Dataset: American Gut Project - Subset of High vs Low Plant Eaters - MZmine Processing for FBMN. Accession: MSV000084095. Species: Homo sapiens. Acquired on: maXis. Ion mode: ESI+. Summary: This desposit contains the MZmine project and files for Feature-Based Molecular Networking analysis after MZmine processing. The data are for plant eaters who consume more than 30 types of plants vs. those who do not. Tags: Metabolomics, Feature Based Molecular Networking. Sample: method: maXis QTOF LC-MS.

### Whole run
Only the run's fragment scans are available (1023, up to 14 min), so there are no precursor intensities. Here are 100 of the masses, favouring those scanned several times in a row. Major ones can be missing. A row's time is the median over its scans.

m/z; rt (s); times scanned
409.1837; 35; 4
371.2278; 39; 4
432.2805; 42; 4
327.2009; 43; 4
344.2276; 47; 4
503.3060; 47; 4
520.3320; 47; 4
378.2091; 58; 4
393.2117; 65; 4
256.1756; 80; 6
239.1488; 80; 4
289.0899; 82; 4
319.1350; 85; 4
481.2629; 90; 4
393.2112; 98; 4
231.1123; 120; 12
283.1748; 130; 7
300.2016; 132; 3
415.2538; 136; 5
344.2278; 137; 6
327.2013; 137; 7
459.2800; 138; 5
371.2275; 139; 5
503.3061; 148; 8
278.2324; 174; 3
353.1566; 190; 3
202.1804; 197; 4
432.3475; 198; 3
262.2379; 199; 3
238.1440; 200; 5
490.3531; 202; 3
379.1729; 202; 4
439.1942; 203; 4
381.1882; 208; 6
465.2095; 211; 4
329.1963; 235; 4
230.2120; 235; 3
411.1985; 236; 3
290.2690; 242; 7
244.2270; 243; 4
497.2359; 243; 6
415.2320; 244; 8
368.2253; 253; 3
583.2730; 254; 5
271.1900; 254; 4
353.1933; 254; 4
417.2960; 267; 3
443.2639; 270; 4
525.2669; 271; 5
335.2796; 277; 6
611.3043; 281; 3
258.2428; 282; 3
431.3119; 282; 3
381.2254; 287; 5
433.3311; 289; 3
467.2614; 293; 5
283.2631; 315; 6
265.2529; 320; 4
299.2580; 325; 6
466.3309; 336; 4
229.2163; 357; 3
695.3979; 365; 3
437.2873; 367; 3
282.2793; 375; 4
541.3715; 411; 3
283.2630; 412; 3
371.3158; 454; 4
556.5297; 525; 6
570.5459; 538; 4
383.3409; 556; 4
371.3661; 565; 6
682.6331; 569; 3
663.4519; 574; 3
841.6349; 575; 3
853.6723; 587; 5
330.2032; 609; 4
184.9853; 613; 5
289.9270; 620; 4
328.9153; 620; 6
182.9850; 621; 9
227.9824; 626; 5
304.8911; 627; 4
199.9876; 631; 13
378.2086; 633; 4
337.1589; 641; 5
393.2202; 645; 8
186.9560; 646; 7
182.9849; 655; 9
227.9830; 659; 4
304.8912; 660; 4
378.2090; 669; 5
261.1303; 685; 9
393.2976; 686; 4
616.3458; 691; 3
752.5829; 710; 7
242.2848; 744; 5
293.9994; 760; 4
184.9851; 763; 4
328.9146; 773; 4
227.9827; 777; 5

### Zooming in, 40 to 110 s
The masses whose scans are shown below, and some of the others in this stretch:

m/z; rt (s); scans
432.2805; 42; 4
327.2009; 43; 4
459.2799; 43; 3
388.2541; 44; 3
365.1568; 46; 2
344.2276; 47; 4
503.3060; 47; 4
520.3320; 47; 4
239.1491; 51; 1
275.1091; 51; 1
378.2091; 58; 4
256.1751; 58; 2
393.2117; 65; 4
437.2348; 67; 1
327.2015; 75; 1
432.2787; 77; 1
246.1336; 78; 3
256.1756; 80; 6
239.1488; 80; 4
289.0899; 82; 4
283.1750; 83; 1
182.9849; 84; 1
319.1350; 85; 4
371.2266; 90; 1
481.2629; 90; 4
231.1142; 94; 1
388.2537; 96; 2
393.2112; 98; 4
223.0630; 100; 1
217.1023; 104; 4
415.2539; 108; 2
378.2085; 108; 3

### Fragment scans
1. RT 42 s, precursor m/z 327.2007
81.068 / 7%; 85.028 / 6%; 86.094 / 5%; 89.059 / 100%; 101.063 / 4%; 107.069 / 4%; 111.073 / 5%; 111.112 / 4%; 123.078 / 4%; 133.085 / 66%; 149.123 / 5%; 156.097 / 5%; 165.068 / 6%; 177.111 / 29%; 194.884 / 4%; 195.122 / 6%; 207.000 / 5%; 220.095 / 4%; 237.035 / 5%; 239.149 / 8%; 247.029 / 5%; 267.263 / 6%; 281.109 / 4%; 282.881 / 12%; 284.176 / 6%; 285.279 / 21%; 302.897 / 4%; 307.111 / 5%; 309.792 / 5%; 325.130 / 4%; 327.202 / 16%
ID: [M+H]+ of C14H30O8: heptaethylene glycol, OCCOCCOCCOCCOCCOCCOCCO. Estimated probability 0.92. Likely class: Organooxygen compounds.
Structure candidates for C14H30O8 [M+H]+, most likely first: 92% heptaethylene glycol, OCCOCCOCCOCCOCCOCCOCCO | 8% none of these
Peak formulas, by exact mass: m/z 327.202 C14H31O8+ precursor | m/z 195.122 C8H19O5+ (piece *OCCOCCOCCOCCO) | m/z 177.111 C8H17O4+ (piece *CCOCCOCCOCCO) | m/z 133.085 C6H13O3+ (piece *CCOCCOCCO) | m/z 107.069 C4H11O3+ (piece *OCCOCCO) | m/z 89.059 C4H9O2+ (piece *CCOCCO) | m/z 85.028 C4H5O2+

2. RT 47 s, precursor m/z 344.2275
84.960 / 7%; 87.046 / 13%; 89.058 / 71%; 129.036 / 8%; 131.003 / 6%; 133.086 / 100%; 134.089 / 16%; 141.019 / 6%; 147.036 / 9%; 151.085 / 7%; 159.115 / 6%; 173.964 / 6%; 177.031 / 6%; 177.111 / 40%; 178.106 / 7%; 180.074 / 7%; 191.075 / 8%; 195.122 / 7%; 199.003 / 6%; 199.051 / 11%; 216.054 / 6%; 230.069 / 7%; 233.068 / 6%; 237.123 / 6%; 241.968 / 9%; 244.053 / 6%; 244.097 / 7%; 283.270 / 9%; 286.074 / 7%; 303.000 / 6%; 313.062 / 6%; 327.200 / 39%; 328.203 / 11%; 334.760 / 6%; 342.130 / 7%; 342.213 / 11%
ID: Comes out with scan 1, and together they fit one molecule, C14H30O8, as [M+H]+ there and [M+NH4]+ here. [M+NH4]+ of C14H30O8: heptaethylene glycol, OCCOCCOCCOCCOCCOCCOCCO. Estimated probability 1.00. Likely class: Organooxygen compounds.
Structure candidates for C14H30O8 [M+NH4]+, most likely first: 100% heptaethylene glycol, OCCOCCOCCOCCOCCOCCOCCO | 0% none of these
Peak formulas, by exact mass: m/z 327.200 C14H31O8+ (loss of NH3) | m/z 195.122 C8H19O5+ (piece *OCCOCCOCCOCCO) | m/z 178.106 C7H16NO4+ | m/z 177.111 C8H17O4+ (piece *CCOCCOCCOCCO) | m/z 159.115 C12H15+ | m/z 133.086 C6H13O3+ (piece *CCOCCOCCO)

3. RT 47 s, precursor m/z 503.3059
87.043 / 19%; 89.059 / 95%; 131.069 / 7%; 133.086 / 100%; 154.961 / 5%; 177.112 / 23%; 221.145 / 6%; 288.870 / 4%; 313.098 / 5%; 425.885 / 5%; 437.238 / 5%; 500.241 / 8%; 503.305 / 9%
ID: [M+H]+ of C22H46O12: undecaethylene glycol, OCCOCCOCCOCCOCCOCCOCCOCCOCCOCCOCCO. Estimated probability 0.91. Likely class: Organooxygen compounds.
Structure candidates for C22H46O12 [M+H]+, most likely first: 91% undecaethylene glycol, OCCOCCOCCOCCOCCOCCOCCOCCOCCOCCOCCO | 9% none of these
Peak formulas, by exact mass: m/z 503.305 C22H47O12+ precursor | m/z 177.112 C8H17O4+ (piece *CCOCCOCCOCCO) | m/z 133.086 C6H13O3+ (piece *CCOCCOCCO) | m/z 131.069 C6H11O3+ | m/z 89.059 C4H9O2+ (piece *CCOCCO) | m/z 87.043 C4H7O2+

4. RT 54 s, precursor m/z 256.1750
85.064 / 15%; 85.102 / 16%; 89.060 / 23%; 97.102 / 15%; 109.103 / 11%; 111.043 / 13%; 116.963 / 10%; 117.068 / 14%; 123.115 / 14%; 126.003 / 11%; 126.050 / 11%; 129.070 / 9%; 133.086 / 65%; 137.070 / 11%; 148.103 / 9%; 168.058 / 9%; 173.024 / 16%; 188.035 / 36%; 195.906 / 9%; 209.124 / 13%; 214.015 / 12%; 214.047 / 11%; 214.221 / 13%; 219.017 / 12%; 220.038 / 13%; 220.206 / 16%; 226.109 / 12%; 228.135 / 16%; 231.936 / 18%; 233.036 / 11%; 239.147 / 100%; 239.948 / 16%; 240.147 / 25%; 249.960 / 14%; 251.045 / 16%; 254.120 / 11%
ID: Ion formula probably C10H26NO6+. This ion alone may not settle the call. Some main peaks are unassigned, so the spectrum may be mixed.

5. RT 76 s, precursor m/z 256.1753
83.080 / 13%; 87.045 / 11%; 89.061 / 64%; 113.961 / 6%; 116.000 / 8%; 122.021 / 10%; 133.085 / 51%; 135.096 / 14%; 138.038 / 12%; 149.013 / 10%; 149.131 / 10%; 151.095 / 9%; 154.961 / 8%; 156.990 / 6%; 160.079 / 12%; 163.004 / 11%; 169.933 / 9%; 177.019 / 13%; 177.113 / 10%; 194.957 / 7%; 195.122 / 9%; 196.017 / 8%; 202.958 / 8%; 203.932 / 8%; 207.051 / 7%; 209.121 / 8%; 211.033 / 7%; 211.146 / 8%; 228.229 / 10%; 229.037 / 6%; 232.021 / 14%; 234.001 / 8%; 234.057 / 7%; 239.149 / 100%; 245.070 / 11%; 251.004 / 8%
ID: Ion formula probably C10H26NO6+.

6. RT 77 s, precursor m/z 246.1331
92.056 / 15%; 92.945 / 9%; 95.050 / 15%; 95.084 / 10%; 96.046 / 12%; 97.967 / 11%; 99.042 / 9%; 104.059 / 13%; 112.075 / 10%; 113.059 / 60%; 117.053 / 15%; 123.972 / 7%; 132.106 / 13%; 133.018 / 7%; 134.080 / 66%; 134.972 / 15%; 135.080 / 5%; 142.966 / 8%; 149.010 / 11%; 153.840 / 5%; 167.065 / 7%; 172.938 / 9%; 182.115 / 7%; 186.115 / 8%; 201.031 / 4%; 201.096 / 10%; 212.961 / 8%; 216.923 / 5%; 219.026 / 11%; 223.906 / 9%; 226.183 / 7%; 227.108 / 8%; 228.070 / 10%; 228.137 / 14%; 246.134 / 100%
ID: Fragments with one fitting formula: 134.080 C5H12NO3+, 113.059 C6H9O2+, 112.075 C6H10NO+.

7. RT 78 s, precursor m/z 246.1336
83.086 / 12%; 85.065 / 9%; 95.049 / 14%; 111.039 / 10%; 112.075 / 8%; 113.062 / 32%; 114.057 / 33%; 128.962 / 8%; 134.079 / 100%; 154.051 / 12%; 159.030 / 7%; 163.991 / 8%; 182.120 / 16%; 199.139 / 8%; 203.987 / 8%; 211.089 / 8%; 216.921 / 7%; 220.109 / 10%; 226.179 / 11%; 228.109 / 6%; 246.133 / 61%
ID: Ion formula probably C11H20NO5+. This scan alone may not settle the call. Estimated probability 0.77.
Peak formulas, by exact mass: m/z 246.133 C11H20NO5+ precursor | m/z 134.079 C5H12NO3+ | m/z 112.075 C6H10NO+ | m/z 95.049 C6H7O+ | m/z 85.065 C5H9O+ | m/z 83.086 C6H11+

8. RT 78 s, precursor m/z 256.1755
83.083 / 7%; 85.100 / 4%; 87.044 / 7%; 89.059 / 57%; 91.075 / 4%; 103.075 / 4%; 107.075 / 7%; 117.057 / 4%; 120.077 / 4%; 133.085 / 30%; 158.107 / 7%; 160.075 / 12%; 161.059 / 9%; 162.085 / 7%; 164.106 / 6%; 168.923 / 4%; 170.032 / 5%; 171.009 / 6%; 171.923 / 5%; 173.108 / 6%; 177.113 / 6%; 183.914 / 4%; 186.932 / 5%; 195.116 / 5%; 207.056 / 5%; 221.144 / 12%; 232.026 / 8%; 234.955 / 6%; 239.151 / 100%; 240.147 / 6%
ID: Ion formula probably C10H26NO6+. This ion alone may not settle the call.

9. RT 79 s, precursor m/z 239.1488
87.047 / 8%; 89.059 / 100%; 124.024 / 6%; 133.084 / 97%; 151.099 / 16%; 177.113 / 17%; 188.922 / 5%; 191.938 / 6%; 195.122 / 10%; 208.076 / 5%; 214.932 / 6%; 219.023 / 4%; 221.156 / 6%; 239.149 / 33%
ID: Likely pentaethylene glycol, OCCOCCOCCOCCOCCO (C10H22O6, [M+H]+). Estimated probability 0.86. Likely class: Organooxygen compounds. This scan alone may not settle the call.
Structure candidates for C10H22O6 [M+H]+, most likely first: 86% pentaethylene glycol, OCCOCCOCCOCCOCCO | 14% none of these
Peak formulas, by exact mass: m/z 239.149 C10H23O6+ precursor | m/z 195.122 C8H19O5+ (loss of C2H4O) | m/z 133.084 C6H13O3+ (piece *CCOCCOCCO) | m/z 89.059 C4H9O2+ (piece *CCOCCO)

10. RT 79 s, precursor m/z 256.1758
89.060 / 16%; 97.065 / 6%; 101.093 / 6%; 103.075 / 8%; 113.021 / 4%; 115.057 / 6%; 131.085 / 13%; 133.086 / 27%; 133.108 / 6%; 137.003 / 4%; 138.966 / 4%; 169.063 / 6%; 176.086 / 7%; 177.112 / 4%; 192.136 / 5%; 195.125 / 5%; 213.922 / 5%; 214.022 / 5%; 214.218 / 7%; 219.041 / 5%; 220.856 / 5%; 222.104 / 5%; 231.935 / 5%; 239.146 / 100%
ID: Comes out with scan 9, and the two masses fit one molecule, C10H22O6, as [M+H]+ there and [M+NH4]+ here. That would make the ion C10H26NO6+.

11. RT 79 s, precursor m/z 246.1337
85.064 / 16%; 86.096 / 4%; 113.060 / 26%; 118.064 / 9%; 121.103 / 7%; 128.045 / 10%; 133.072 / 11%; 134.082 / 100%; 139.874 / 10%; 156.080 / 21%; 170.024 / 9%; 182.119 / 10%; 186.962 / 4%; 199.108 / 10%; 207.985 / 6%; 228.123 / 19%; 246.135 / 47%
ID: Ion formula probably C11H20NO5+. This scan alone may not settle the call.

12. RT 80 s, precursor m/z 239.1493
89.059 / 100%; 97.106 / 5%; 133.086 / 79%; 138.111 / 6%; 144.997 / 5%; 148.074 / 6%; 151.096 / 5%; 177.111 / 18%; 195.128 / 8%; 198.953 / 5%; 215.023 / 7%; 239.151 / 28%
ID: Likely pentaethylene glycol, OCCOCCOCCOCCOCCO (C10H22O6, [M+H]+). Estimated probability 0.86. Likely class: Organooxygen compounds. This scan alone may not settle the call.
Structure candidates for C10H22O6 [M+H]+, most likely first: 86% pentaethylene glycol, OCCOCCOCCOCCOCCO | 14% none of these
Peak formulas, by exact mass: m/z 177.111 C8H17O4+ (piece *CCOCCOCCOCCO) | m/z 151.096 C6H15O4+ (piece *OCCOCCOCCO) | m/z 133.086 C6H13O3+ (piece *CCOCCOCCO) | m/z 89.059 C4H9O2+ (piece *CCOCCO)

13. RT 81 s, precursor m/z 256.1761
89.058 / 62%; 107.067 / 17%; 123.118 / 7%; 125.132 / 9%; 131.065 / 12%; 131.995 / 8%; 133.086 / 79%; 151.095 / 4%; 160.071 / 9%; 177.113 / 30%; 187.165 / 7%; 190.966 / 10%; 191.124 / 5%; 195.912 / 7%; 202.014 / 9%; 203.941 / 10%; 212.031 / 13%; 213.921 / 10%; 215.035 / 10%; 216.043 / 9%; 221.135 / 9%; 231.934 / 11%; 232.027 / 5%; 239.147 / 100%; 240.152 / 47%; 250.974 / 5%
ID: Comes out with scan 9, and together they fit one molecule, C10H22O6, as [M+H]+ there and [M+NH4]+ here. That would make the ion C10H26NO6+.

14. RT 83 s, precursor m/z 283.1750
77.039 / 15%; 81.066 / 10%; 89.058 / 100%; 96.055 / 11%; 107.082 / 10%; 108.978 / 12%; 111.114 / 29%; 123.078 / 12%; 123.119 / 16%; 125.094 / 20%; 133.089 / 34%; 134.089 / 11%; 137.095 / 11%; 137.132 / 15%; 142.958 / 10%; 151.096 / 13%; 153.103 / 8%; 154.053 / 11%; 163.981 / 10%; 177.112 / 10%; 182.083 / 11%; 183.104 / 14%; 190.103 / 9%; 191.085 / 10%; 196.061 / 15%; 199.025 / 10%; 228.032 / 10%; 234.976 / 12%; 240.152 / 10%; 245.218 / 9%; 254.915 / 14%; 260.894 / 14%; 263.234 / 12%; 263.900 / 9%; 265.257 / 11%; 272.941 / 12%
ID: [M+H]+ of C12H26O7; best candidate, uncertain: Hexaethylene glycol, OCCOCCOCCOCCOCCOCCO. Some main peaks are unassigned, so the spectrum may be mixed.

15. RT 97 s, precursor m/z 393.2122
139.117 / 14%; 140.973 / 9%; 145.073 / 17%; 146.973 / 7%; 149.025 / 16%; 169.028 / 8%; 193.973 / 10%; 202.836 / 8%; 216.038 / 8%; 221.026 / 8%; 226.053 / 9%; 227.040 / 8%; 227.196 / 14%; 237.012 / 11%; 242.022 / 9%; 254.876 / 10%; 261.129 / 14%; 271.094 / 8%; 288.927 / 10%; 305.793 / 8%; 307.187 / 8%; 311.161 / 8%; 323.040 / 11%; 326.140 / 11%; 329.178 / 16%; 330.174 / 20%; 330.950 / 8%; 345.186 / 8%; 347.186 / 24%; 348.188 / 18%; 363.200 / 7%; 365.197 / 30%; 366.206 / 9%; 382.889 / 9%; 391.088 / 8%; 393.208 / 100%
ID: Neutral losses: CH2O to 363.200, CH3NO to 348.188.

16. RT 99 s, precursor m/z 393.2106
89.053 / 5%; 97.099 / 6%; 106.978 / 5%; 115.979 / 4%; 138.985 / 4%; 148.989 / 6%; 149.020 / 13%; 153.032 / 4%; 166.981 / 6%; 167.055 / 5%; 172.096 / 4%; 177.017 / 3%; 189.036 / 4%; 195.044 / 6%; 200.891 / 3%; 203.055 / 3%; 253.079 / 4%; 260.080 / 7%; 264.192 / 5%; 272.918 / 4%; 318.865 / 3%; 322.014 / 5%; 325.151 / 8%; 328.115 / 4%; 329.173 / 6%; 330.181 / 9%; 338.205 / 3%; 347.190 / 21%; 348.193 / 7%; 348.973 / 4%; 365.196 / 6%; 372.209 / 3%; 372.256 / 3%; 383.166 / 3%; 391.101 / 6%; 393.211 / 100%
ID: Fragments with one fitting formula: 172.096 C8H14NO3+, 167.055 C6H7N4O2+.

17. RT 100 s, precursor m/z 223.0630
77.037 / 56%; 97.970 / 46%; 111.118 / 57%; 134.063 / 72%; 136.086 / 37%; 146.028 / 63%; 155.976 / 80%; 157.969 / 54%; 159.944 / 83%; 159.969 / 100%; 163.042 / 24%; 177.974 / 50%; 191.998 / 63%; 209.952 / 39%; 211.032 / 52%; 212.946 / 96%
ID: Neutral losses: C2H4O2 to 163.042. Fragments with one fitting formula: 136.086 C7H10N3+.

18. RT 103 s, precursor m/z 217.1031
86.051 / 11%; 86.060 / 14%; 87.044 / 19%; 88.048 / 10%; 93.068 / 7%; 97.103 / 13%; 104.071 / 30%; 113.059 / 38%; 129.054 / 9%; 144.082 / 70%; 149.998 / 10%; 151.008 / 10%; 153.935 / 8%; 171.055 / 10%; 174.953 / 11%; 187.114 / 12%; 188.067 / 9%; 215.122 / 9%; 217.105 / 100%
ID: No confident match or formula.

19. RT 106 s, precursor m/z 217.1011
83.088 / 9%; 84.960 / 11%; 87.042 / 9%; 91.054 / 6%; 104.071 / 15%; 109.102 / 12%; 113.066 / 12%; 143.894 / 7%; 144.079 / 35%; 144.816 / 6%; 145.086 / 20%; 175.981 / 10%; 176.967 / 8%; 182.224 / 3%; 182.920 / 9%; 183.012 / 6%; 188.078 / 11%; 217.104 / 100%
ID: Fragments with one fitting formula: 104.071 C4H10NO2+.

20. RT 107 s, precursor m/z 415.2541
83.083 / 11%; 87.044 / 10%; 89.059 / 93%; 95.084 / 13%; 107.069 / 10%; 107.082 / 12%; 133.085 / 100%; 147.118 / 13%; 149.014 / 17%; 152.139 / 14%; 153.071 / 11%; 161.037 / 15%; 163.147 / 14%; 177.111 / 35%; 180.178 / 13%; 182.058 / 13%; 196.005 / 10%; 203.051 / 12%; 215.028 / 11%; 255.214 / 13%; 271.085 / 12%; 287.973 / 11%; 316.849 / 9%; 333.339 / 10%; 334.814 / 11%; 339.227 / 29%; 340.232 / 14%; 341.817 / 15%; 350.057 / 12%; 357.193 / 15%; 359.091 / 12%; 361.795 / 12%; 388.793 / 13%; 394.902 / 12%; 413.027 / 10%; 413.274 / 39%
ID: The ion is C18H39O10+. This scan alone may not settle the call.

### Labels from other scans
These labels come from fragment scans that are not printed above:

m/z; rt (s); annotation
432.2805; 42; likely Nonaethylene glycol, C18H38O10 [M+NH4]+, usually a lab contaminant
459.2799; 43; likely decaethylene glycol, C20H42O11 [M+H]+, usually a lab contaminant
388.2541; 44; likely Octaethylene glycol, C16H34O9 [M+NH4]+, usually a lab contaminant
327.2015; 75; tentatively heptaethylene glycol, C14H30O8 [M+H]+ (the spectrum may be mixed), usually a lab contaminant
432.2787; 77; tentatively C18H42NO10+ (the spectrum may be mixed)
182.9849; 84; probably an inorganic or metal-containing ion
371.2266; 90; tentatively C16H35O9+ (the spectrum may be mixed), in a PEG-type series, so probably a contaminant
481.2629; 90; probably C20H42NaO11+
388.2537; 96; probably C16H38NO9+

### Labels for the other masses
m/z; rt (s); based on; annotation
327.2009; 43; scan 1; heptaethylene glycol, C14H30O8 [M+H]+, usually a lab contaminant
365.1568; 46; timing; probably [M+K]+ of the molecule that gives 327.2009 (heptaethylene glycol), usually a lab contaminant
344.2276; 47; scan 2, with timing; probably [M+NH4]+ of the molecule that gives 327.2009 (heptaethylene glycol), usually a lab contaminant
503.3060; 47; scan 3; undecaethylene glycol, C22H46O12 [M+H]+, usually a lab contaminant
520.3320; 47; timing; probably [M+NH4]+ of the molecule that gives 503.3060 (undecaethylene glycol), usually a lab contaminant
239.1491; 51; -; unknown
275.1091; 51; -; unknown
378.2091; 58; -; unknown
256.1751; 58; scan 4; tentatively C10H26NO6+ (the spectrum may be mixed)
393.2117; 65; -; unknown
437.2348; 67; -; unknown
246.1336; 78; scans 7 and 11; tentatively C11H20NO5+
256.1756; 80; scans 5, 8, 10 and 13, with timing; probably [M+NH4]+ of the molecule that gives 239.1488 (likely pentaethylene glycol), usually a lab contaminant
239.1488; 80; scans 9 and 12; likely pentaethylene glycol, C10H22O6 [M+H]+, usually a lab contaminant
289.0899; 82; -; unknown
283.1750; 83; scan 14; tentatively Hexaethylene glycol, C12H26O7 [M+H]+ (the spectrum may be mixed), usually a lab contaminant
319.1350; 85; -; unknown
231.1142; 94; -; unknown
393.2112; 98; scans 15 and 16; unknown
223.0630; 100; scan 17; unknown
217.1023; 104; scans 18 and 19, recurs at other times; unknown (perhaps background, or a peak's tail)
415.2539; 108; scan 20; probably C18H39O10+, in a PEG-type series, so probably a contaminant
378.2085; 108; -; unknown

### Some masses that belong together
- At 43 s, 3 masses probably come from one molecule, heptaethylene glycol (C14H30O8), usually a lab contaminant: 327.2009 [M+H]+, 344.2276 [M+NH4]+ and 365.1568 [M+K]+.
- At 47 s, 2 masses probably come from one molecule, undecaethylene glycol (C22H46O12), usually a lab contaminant: 503.3060 [M+H]+ and 520.3320 [M+NH4]+.
- At 80 s, 2 masses probably come from one molecule, likely pentaethylene glycol (C10H22O6), usually a lab contaminant: 239.1488 [M+H]+ and 256.1756 [M+NH4]+.